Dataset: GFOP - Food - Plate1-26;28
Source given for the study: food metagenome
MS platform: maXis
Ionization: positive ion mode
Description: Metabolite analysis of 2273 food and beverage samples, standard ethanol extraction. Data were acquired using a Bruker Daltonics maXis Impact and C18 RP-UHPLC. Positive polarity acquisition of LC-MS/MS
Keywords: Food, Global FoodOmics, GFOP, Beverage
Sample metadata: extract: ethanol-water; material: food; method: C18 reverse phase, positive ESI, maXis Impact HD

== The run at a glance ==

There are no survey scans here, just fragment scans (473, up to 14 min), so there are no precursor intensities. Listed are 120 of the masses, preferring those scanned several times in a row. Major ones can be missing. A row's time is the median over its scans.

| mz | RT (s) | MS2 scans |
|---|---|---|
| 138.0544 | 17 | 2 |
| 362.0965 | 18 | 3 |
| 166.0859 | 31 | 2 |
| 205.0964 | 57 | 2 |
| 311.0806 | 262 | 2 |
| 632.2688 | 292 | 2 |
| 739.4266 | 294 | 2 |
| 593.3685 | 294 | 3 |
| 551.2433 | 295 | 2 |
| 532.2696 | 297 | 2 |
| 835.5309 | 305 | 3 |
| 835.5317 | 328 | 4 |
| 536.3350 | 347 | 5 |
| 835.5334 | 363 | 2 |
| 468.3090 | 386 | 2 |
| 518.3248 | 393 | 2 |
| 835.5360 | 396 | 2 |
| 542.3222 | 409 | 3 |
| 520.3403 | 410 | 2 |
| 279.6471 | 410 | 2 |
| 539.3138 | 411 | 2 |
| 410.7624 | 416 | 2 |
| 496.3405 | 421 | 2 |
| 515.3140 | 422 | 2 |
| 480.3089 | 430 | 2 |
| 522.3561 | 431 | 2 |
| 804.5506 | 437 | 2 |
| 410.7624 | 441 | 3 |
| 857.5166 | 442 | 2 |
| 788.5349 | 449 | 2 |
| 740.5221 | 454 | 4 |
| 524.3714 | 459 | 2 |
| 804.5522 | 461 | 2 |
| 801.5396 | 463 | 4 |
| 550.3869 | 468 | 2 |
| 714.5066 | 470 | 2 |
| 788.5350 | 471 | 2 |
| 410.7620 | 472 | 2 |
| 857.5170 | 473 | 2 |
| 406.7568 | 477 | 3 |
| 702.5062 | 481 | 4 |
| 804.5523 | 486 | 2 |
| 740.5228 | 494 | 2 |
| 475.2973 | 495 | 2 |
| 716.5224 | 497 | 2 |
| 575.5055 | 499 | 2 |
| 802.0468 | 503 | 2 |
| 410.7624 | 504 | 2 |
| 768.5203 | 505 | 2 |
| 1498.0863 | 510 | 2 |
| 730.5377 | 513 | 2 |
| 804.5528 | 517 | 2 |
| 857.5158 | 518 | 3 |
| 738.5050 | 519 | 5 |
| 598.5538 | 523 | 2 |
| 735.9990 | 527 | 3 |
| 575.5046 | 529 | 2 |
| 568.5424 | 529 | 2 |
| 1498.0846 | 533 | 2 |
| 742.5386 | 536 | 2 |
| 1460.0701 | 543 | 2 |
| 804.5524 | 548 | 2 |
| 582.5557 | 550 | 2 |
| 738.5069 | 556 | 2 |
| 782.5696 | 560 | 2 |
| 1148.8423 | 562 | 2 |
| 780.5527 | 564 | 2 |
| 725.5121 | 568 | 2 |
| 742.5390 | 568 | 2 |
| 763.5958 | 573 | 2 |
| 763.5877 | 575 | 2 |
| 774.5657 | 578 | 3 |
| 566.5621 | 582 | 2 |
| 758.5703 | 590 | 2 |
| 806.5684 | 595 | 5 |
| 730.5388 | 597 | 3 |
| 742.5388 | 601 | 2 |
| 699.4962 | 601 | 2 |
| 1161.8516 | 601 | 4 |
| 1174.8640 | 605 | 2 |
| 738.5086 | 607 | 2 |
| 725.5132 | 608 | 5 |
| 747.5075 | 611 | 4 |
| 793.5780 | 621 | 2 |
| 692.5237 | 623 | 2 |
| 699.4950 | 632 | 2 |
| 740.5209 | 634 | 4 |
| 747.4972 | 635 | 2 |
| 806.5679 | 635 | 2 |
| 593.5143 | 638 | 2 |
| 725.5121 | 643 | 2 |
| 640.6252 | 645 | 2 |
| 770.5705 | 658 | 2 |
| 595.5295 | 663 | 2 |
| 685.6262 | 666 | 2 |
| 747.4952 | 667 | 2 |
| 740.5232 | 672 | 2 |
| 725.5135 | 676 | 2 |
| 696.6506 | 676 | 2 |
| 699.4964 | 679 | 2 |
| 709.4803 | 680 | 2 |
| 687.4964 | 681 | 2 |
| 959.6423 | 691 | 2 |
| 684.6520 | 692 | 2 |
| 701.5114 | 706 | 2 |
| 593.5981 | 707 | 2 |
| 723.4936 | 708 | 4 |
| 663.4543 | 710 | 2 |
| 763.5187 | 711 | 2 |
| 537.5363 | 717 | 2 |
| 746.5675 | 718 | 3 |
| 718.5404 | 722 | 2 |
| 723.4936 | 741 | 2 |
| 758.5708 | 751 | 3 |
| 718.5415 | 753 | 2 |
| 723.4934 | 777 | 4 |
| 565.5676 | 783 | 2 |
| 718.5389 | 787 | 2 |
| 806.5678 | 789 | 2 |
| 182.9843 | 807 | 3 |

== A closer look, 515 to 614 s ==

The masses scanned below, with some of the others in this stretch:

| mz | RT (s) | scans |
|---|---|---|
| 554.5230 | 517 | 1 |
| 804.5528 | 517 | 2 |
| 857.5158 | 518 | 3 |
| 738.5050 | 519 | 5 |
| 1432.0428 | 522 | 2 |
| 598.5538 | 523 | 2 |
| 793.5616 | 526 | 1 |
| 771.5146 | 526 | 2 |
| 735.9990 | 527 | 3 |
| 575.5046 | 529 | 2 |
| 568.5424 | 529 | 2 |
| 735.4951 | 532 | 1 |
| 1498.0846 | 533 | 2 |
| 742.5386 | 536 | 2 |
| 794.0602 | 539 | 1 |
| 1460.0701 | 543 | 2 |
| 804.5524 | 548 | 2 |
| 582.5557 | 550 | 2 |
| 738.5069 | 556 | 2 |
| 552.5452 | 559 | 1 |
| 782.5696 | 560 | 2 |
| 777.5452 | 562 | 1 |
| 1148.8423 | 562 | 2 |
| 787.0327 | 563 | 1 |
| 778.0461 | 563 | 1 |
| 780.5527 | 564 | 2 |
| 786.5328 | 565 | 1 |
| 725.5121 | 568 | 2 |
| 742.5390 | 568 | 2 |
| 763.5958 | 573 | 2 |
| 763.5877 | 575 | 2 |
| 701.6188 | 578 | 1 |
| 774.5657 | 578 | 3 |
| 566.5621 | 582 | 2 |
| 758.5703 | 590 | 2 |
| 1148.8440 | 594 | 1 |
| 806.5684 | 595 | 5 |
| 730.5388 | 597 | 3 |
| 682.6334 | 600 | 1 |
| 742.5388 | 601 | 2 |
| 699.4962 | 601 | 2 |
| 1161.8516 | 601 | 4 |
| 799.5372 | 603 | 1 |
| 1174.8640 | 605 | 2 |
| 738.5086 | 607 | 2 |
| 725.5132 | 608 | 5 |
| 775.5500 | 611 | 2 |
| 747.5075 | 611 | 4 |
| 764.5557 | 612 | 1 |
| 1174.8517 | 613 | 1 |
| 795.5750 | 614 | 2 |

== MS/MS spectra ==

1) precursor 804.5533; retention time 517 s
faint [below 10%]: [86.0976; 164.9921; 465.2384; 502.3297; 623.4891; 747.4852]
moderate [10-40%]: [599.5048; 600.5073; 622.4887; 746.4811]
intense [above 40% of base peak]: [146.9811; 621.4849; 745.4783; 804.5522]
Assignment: Tentatively the lipid PC 36:4 (C44H80NO8P, [M+Na]+). Estimated probability 0.59.
Peak formulas, by exact mass:
m/z 146.9811 C2H5NaO4P+
m/z 164.9921 C2H7NaO5P+
m/z 502.3297 C26H49NO6P+
m/z 745.4783 C41H71NaO8P+
m/z 746.4811 C41H72NaO8P+•
m/z 804.5522 precursor

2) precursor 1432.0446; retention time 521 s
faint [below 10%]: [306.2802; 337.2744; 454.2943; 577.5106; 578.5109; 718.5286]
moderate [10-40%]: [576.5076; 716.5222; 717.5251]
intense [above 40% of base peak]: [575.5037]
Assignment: Composition C78H149N2O16P2+; not identified further. Another ion of the same compound would help confirm this. Much of the strong signal is not assigned to this ion.

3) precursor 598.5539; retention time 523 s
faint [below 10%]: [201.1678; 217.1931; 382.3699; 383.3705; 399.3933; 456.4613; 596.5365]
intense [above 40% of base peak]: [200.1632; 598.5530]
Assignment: Best ion formula, uncertain: C35H72N3O4+. Estimated probability 0.50.
Peak formulas, by exact mass:
m/z 200.1632 C11H22NO2+
m/z 598.5530 precursor

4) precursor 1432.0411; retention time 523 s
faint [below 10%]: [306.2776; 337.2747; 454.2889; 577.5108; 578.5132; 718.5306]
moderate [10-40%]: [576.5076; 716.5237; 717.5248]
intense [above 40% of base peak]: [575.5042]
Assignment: Composition C78H149N2O16P2+; not identified further. Another ion of the same compound would help confirm this. Much of the strong signal is not assigned to this ion.

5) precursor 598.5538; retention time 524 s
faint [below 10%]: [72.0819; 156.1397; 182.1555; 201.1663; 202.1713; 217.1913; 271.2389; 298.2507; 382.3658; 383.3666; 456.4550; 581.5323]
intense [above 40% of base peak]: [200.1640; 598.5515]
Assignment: Best ion formula, uncertain: C35H72N3O4+. Estimated probability 0.50.
Peak formulas, by exact mass:
m/z 200.1640 C11H22NO2+
m/z 382.3658 C24H48NO2+
m/z 598.5515 precursor

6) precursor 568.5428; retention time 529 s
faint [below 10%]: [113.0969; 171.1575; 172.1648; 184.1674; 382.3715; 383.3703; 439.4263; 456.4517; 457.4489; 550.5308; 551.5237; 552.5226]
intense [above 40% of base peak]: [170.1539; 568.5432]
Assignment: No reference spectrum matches. Formula candidates: C39H70NO+, score 0.57; C34H70N3O3+, score 0.11. The first would be C39H69NO as [M+H]+. Assuming C39H70NO+: assigned product ions: 550.5308 C39H68N+, 170.1539 C10H20NO+.

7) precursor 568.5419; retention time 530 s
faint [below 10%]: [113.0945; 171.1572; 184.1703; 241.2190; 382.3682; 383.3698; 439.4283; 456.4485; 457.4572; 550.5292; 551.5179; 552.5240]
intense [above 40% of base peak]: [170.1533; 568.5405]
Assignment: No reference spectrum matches. Formula candidates: C34H70N3O3+, score 0.52; C39H70NO+, score 0.47. The first would be C34H69N3O3 as [M+H]+. Assuming C34H70N3O3+: assigned product ions: 382.3682 C24H48NO2+, 170.1533 C10H20NO+.

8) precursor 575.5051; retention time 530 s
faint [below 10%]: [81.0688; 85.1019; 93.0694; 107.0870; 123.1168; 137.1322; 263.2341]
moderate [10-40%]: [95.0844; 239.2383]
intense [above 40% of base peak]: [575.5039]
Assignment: Best ion formula, uncertain: C37H67O4+. Estimated probability 0.76.
Peak formulas, by exact mass:
m/z 81.0688 C6H9+
m/z 85.1019 C6H13+
m/z 93.0694 C7H9+
m/z 95.0844 C7H11+
m/z 123.1168 C9H15+
m/z 137.1322 C10H17+
m/z 575.5039 precursor

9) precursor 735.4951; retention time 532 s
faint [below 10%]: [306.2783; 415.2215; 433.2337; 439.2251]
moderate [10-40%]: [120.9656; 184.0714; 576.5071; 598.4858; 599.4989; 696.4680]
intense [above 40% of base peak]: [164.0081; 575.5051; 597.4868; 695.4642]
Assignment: Best ion formula, uncertain: C40H73NaO8P+. Another ion of the same compound would help confirm this. Estimated probability 0.68.
Peak formulas, by exact mass:
m/z 164.0081 C6H5NaO4+•
m/z 439.2251 C23H36O6P+
m/z 575.5051 C37H67O4+

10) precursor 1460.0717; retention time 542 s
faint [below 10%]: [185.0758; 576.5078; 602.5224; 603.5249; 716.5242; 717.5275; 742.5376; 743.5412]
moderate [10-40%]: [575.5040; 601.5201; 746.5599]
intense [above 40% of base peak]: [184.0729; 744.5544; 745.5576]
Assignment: Best ion formula, uncertain: C80H153N2O16P2+. Another ion of the same compound would help confirm this. Much of the strong signal is not assigned to this ion.

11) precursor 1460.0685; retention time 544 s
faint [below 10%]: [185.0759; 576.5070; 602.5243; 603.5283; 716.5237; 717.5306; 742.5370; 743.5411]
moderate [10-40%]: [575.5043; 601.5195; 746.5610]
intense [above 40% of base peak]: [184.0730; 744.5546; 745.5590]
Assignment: Best ion formula, uncertain: C80H153N2O16P2+. Another ion of the same compound would help confirm this. Much of the strong signal is not assigned to this ion.

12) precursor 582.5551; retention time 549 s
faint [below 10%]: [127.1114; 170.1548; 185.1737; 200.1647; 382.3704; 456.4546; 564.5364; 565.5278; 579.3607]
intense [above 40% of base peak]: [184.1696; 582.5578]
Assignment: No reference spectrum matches. Formula candidates: C35H72N3O3+, score 0.58. Assuming C35H72N3O3+: assigned product ions: 565.5278 C35H69N2O3+, 456.4546 C32H58N+, 200.1647 C11H22NO2+, 184.1696 C11H22NO+, 127.1114 C8H15O+.

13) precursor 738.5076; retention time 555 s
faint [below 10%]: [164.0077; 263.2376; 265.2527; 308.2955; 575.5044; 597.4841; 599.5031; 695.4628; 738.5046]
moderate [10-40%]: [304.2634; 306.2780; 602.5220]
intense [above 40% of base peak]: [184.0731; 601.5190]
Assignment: C39H74NNaO8P+; most likely C39H74NO8P as [M+Na]+. No structure assigned. Estimated probability 0.83.
Peak formulas, by exact mass:
m/z 164.0077 C2H8NNaO4P+
m/z 263.2376 C18H31O+
m/z 265.2527 C18H33O+
m/z 304.2634 C20H34NO+
m/z 306.2780 C20H36NO+
m/z 575.5044 C37H67O4+
m/z 597.4841 C37H66NaO4+
m/z 738.5046 precursor

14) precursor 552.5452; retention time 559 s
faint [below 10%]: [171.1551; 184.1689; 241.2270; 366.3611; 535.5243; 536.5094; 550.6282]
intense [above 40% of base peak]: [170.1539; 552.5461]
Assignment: C34H70N3O2+; most likely C34H69N3O2 as [M+H]+. No structure assigned. Estimated probability 0.77. Class: Fatty Acyls.
Candidates for C34H69N3O2 [M+H]+, with the chance of each:
CCCCCCCCCCCCCCCCCCCC(=O)NCCCCNCCCNC(=O)CCCCCC (in silico) (0.12)
something else (0.88)
Peak formulas, by exact mass:
m/z 170.1539 C10H20NO+
m/z 184.1689 C11H22NO+
m/z 241.2270 C14H29N2O+
m/z 552.5461 precursor

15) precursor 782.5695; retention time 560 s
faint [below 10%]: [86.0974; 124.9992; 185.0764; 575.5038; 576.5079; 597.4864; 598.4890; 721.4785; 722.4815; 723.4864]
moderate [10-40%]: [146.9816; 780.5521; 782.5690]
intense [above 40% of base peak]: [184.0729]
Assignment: Best ion formula, uncertain: C44H81NO8P+. Estimated probability 0.70.
Peak formulas, by exact mass:
m/z 575.5038 C37H67O4+
m/z 782.5690 precursor

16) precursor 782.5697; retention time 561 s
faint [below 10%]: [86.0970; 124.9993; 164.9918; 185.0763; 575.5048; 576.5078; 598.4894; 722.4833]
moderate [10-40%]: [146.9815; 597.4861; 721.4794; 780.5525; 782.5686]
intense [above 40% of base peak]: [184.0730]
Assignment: Best ion formula, uncertain: C44H81NO8P+. Estimated probability 0.70. Class: Glycerophospholipids.
Peak formulas, by exact mass:
m/z 575.5048 C37H67O4+
m/z 782.5686 precursor

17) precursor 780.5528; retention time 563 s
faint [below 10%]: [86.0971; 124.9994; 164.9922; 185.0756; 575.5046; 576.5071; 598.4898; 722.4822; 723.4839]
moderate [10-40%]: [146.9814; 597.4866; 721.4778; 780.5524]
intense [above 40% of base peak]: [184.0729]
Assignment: Best ion formula, uncertain: C42H80NNaO8P+. Estimated probability 0.62.
Peak formulas, by exact mass:
m/z 146.9814 C2H5NaO4P+
m/z 721.4778 C39H71NaO8P+
m/z 780.5524 precursor

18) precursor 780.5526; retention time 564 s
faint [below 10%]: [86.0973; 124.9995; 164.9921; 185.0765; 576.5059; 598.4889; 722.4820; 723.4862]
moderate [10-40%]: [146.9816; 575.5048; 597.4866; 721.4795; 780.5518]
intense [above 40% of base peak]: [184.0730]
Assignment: Best ion formula, uncertain: C42H80NNaO8P+. Estimated probability 0.62.
Peak formulas, by exact mass:
m/z 146.9816 C2H5NaO4P+
m/z 721.4795 C39H71NaO8P+
m/z 780.5518 precursor

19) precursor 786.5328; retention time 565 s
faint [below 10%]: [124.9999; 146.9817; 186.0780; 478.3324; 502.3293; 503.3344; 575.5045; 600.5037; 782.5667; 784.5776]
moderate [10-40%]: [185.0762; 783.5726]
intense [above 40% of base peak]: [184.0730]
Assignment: Best ion formula, uncertain: C42H77NO10P+. Estimated probability 0.79.
Peak formulas, by exact mass:
m/z 502.3293 C26H49NO6P+

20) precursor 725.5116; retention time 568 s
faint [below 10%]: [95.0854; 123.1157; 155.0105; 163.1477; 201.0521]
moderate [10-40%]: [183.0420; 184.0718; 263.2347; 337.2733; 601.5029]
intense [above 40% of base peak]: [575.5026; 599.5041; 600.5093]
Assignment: C41H74O8P+; most likely C41H73O8P as [M+H]+. No structure assigned. Estimated probability 0.94.
Peak formulas, by exact mass:
m/z 95.0854 C7H11+
m/z 123.1157 C9H15+
m/z 155.0105 C3H8O5P+
m/z 163.1477 C12H19+
m/z 183.0420 C5H12O5P+
m/z 201.0521 C5H14O6P+
m/z 337.2733 C21H37O3+
m/z 575.5026 C37H67O4+
m/z 599.5041 C39H67O4+
m/z 600.5093 C39H68O4+•

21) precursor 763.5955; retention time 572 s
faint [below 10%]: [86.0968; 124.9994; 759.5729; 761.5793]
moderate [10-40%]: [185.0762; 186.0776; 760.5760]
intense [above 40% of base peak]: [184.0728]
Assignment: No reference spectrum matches. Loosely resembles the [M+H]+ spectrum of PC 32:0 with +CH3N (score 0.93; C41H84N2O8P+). No formula scored well.

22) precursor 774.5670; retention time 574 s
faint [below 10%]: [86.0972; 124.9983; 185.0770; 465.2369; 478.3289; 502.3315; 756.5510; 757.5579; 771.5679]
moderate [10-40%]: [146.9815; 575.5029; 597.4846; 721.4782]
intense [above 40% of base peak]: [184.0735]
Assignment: C42H81NO9P+; most likely C42H80NO9P as [M+H]+. No structure assigned. Estimated probability 0.91.
Peak formulas, by exact mass:
m/z 575.5029 C37H67O4+
m/z 756.5510 C42H79NO8P+

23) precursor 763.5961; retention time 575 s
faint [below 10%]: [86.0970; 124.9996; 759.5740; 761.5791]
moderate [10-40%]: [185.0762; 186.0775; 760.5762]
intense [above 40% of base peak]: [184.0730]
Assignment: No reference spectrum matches. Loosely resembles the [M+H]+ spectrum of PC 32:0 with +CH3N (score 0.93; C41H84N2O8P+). No formula scored well.

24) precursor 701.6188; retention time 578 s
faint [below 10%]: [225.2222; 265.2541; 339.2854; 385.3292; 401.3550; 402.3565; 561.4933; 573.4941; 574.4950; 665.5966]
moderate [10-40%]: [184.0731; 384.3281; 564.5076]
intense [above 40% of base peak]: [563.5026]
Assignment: Best ion formula, uncertain: C44H81N2O4+. A better scan would help confirm this. Estimated probability 0.76.
Candidates for C44H80N2O4 [M+H]+, with the chance of each:
CCCCCCC(O)CCCCCCCCCCC(=O)NCc1cccc(CNC(=O)CCCCCCCCCCC(O)CCCCCC)c1 (0.17)
something else (0.83)
Peak formulas, by exact mass:
m/z 225.2222 C15H29O+
m/z 385.3292 C23H45O4+
m/z 402.3565 C23H48NO4+
m/z 563.5026 C36H67O4+
m/z 665.5966 C44H77N2O2+

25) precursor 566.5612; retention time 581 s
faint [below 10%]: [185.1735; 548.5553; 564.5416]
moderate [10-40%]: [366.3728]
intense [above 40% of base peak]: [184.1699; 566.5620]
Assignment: C35H72N3O2+; most likely C35H71N3O2 as [M+H]+. No structure assigned. A better scan would help confirm this. Estimated probability 0.81.
Candidates for C35H71N3O2 [M+H]+, with the chance of each:
CCCCCCCCCCCCCCCCCCCC(=O)NCCCCNCCCNC(=O)CCCCCCC (in silico) (0.11)
something else (0.89)
Peak formulas, by exact mass:
m/z 184.1699 C11H22NO+
m/z 366.3728 C24H48NO+
m/z 566.5620 precursor

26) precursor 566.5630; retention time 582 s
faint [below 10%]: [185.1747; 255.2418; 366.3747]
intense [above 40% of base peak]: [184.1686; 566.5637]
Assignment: C35H72N3O2+; most likely C35H71N3O2 as [M+H]+. No structure assigned. A better scan would help confirm this. Estimated probability 0.80.
Candidates for C35H71N3O2 [M+H]+, with the chance of each:
CCCCCCCCCCCCCCCCCCCC(=O)NCCCCNCCCNC(=O)CCCCCCC (in silico) (0.10)
something else (0.90)
Peak formulas, by exact mass:
m/z 184.1686 C11H22NO+
m/z 255.2418 C15H31N2O+
m/z 566.5637 precursor

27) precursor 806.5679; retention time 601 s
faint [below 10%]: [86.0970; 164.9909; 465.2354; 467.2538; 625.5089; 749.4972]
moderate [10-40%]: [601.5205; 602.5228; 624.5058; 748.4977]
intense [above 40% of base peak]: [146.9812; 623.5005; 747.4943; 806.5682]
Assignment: Best ion formula, uncertain: C44H82NNaO8P+. Estimated probability 0.74.
Peak formulas, by exact mass:
m/z 86.0970 C5H12N+
m/z 146.9812 C2H5NaO4P+
m/z 465.2354 C23H39NaO6P+
m/z 747.4943 C41H73NaO8P+
m/z 806.5682 precursor

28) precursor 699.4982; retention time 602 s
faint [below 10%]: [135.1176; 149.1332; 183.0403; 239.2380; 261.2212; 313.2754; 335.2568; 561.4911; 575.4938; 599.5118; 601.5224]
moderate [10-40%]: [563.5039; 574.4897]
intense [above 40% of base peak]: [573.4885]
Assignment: [M+H]+ of C39H71O8P; a weak lead is CCC=CCC=CCC=CCCCCCCCC(=O)OC(COC(=O)CCCCCCCCCCCCCCC)COP(=O)(O)OCC or something close to it. Estimated probability 0.67.
Peak formulas, by exact mass:
m/z 149.1332 C11H17+
m/z 183.0403 C5H12O5P+
m/z 261.2212 C18H29O+
m/z 335.2568 C21H35O3+
m/z 563.5039 C36H67O4+
m/z 573.4885 C37H65O4+
m/z 599.5118 C36H72O4P+

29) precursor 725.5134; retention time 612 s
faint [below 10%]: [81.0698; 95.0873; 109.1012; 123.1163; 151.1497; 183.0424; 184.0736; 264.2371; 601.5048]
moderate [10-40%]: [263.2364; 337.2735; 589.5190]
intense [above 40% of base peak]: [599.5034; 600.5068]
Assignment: [M+H]+ of C41H73O8P; a weak lead is CCCCCC=CCC=CCCCCCCCC(=O)OCC(COP(=O)(O)OCC)OC(=O)CCCCCCCC=CCC=CCCCCC or something close to it. Estimated probability 0.52.
Peak formulas, by exact mass:
m/z 81.0698 C6H9+
m/z 109.1012 C8H13+
m/z 123.1163 C9H15+
m/z 183.0424 C5H12O5P+
m/z 263.2364 C18H31O+
m/z 337.2735 C21H37O3+
m/z 589.5190 C38H69O4+
m/z 599.5034 C39H67O4+

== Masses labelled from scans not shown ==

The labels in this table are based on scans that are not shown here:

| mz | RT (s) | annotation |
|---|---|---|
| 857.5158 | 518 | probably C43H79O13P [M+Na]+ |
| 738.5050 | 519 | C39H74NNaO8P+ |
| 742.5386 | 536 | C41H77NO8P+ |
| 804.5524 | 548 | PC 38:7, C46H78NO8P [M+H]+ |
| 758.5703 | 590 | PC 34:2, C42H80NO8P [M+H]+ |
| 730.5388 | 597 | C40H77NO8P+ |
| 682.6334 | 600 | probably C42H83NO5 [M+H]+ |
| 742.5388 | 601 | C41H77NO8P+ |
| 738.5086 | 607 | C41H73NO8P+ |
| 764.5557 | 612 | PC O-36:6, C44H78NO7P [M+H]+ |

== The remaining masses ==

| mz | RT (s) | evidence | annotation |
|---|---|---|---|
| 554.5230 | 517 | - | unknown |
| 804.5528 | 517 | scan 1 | tentatively PC 36:4, C44H80NO8P [M+Na]+ |
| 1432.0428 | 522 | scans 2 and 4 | probably C78H149N2O16P2+ (the spectrum may be mixed) |
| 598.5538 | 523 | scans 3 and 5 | tentatively C35H72N3O4+ |
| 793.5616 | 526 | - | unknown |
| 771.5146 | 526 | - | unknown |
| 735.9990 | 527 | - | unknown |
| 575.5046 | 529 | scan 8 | tentatively C37H67O4+ |
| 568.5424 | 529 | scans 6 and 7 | unknown |
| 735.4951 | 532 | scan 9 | tentatively C40H73NaO8P+ |
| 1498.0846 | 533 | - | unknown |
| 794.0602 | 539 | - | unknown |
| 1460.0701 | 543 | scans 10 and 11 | tentatively C80H153N2O16P2+ (the spectrum may be mixed) |
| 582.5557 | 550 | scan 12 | unknown |
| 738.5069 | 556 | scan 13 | probably C39H74NO8P [M+Na]+ |
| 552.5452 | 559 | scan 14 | probably C34H69N3O2 [M+H]+ |
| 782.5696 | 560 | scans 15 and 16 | tentatively C44H81NO8P+ |
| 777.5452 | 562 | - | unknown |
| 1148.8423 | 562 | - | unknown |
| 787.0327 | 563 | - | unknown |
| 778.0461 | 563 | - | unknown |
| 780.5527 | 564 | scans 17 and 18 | tentatively C42H80NNaO8P+ |
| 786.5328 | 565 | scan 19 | tentatively C42H77NO10P+ |
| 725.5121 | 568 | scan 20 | probably C41H73O8P [M+H]+ |
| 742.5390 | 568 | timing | probably [M+NH4]+ of the molecule that gives 725.5121 (C41H73O8P) |
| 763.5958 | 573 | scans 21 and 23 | unknown |
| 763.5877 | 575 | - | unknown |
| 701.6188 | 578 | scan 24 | tentatively C44H81N2O4+ |
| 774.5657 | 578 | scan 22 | probably C42H80NO9P [M+H]+ |
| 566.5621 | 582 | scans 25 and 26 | probably C35H71N3O2 [M+H]+ |
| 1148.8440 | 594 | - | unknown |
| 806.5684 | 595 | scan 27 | tentatively C44H82NNaO8P+ |
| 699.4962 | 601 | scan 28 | tentatively CCC=CCC=CCC=CCCCCCCCC(=O)OC(COC(=O)CCCCCCCCCCCCCCC)COP(=O)(O)OCC or an isomer, C39H71O8P [M+H]+ |
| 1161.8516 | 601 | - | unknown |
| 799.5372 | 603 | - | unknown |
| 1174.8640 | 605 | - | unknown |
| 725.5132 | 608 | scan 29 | tentatively CCCCCC=CCC=CCCCCCCCC(=O)OCC(COP(=O)(O)OCC)OC(=O)CCCCCCCC=CCC=CCCCCC or an isomer, C41H73O8P [M+H]+ |
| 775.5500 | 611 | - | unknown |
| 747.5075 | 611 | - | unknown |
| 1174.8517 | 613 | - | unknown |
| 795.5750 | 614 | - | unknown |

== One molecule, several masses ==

- At 568 s, 2 masses probably come from one molecule, C41H73O8P: 725.5121 [M+H]+ and 742.5390 [M+NH4]+.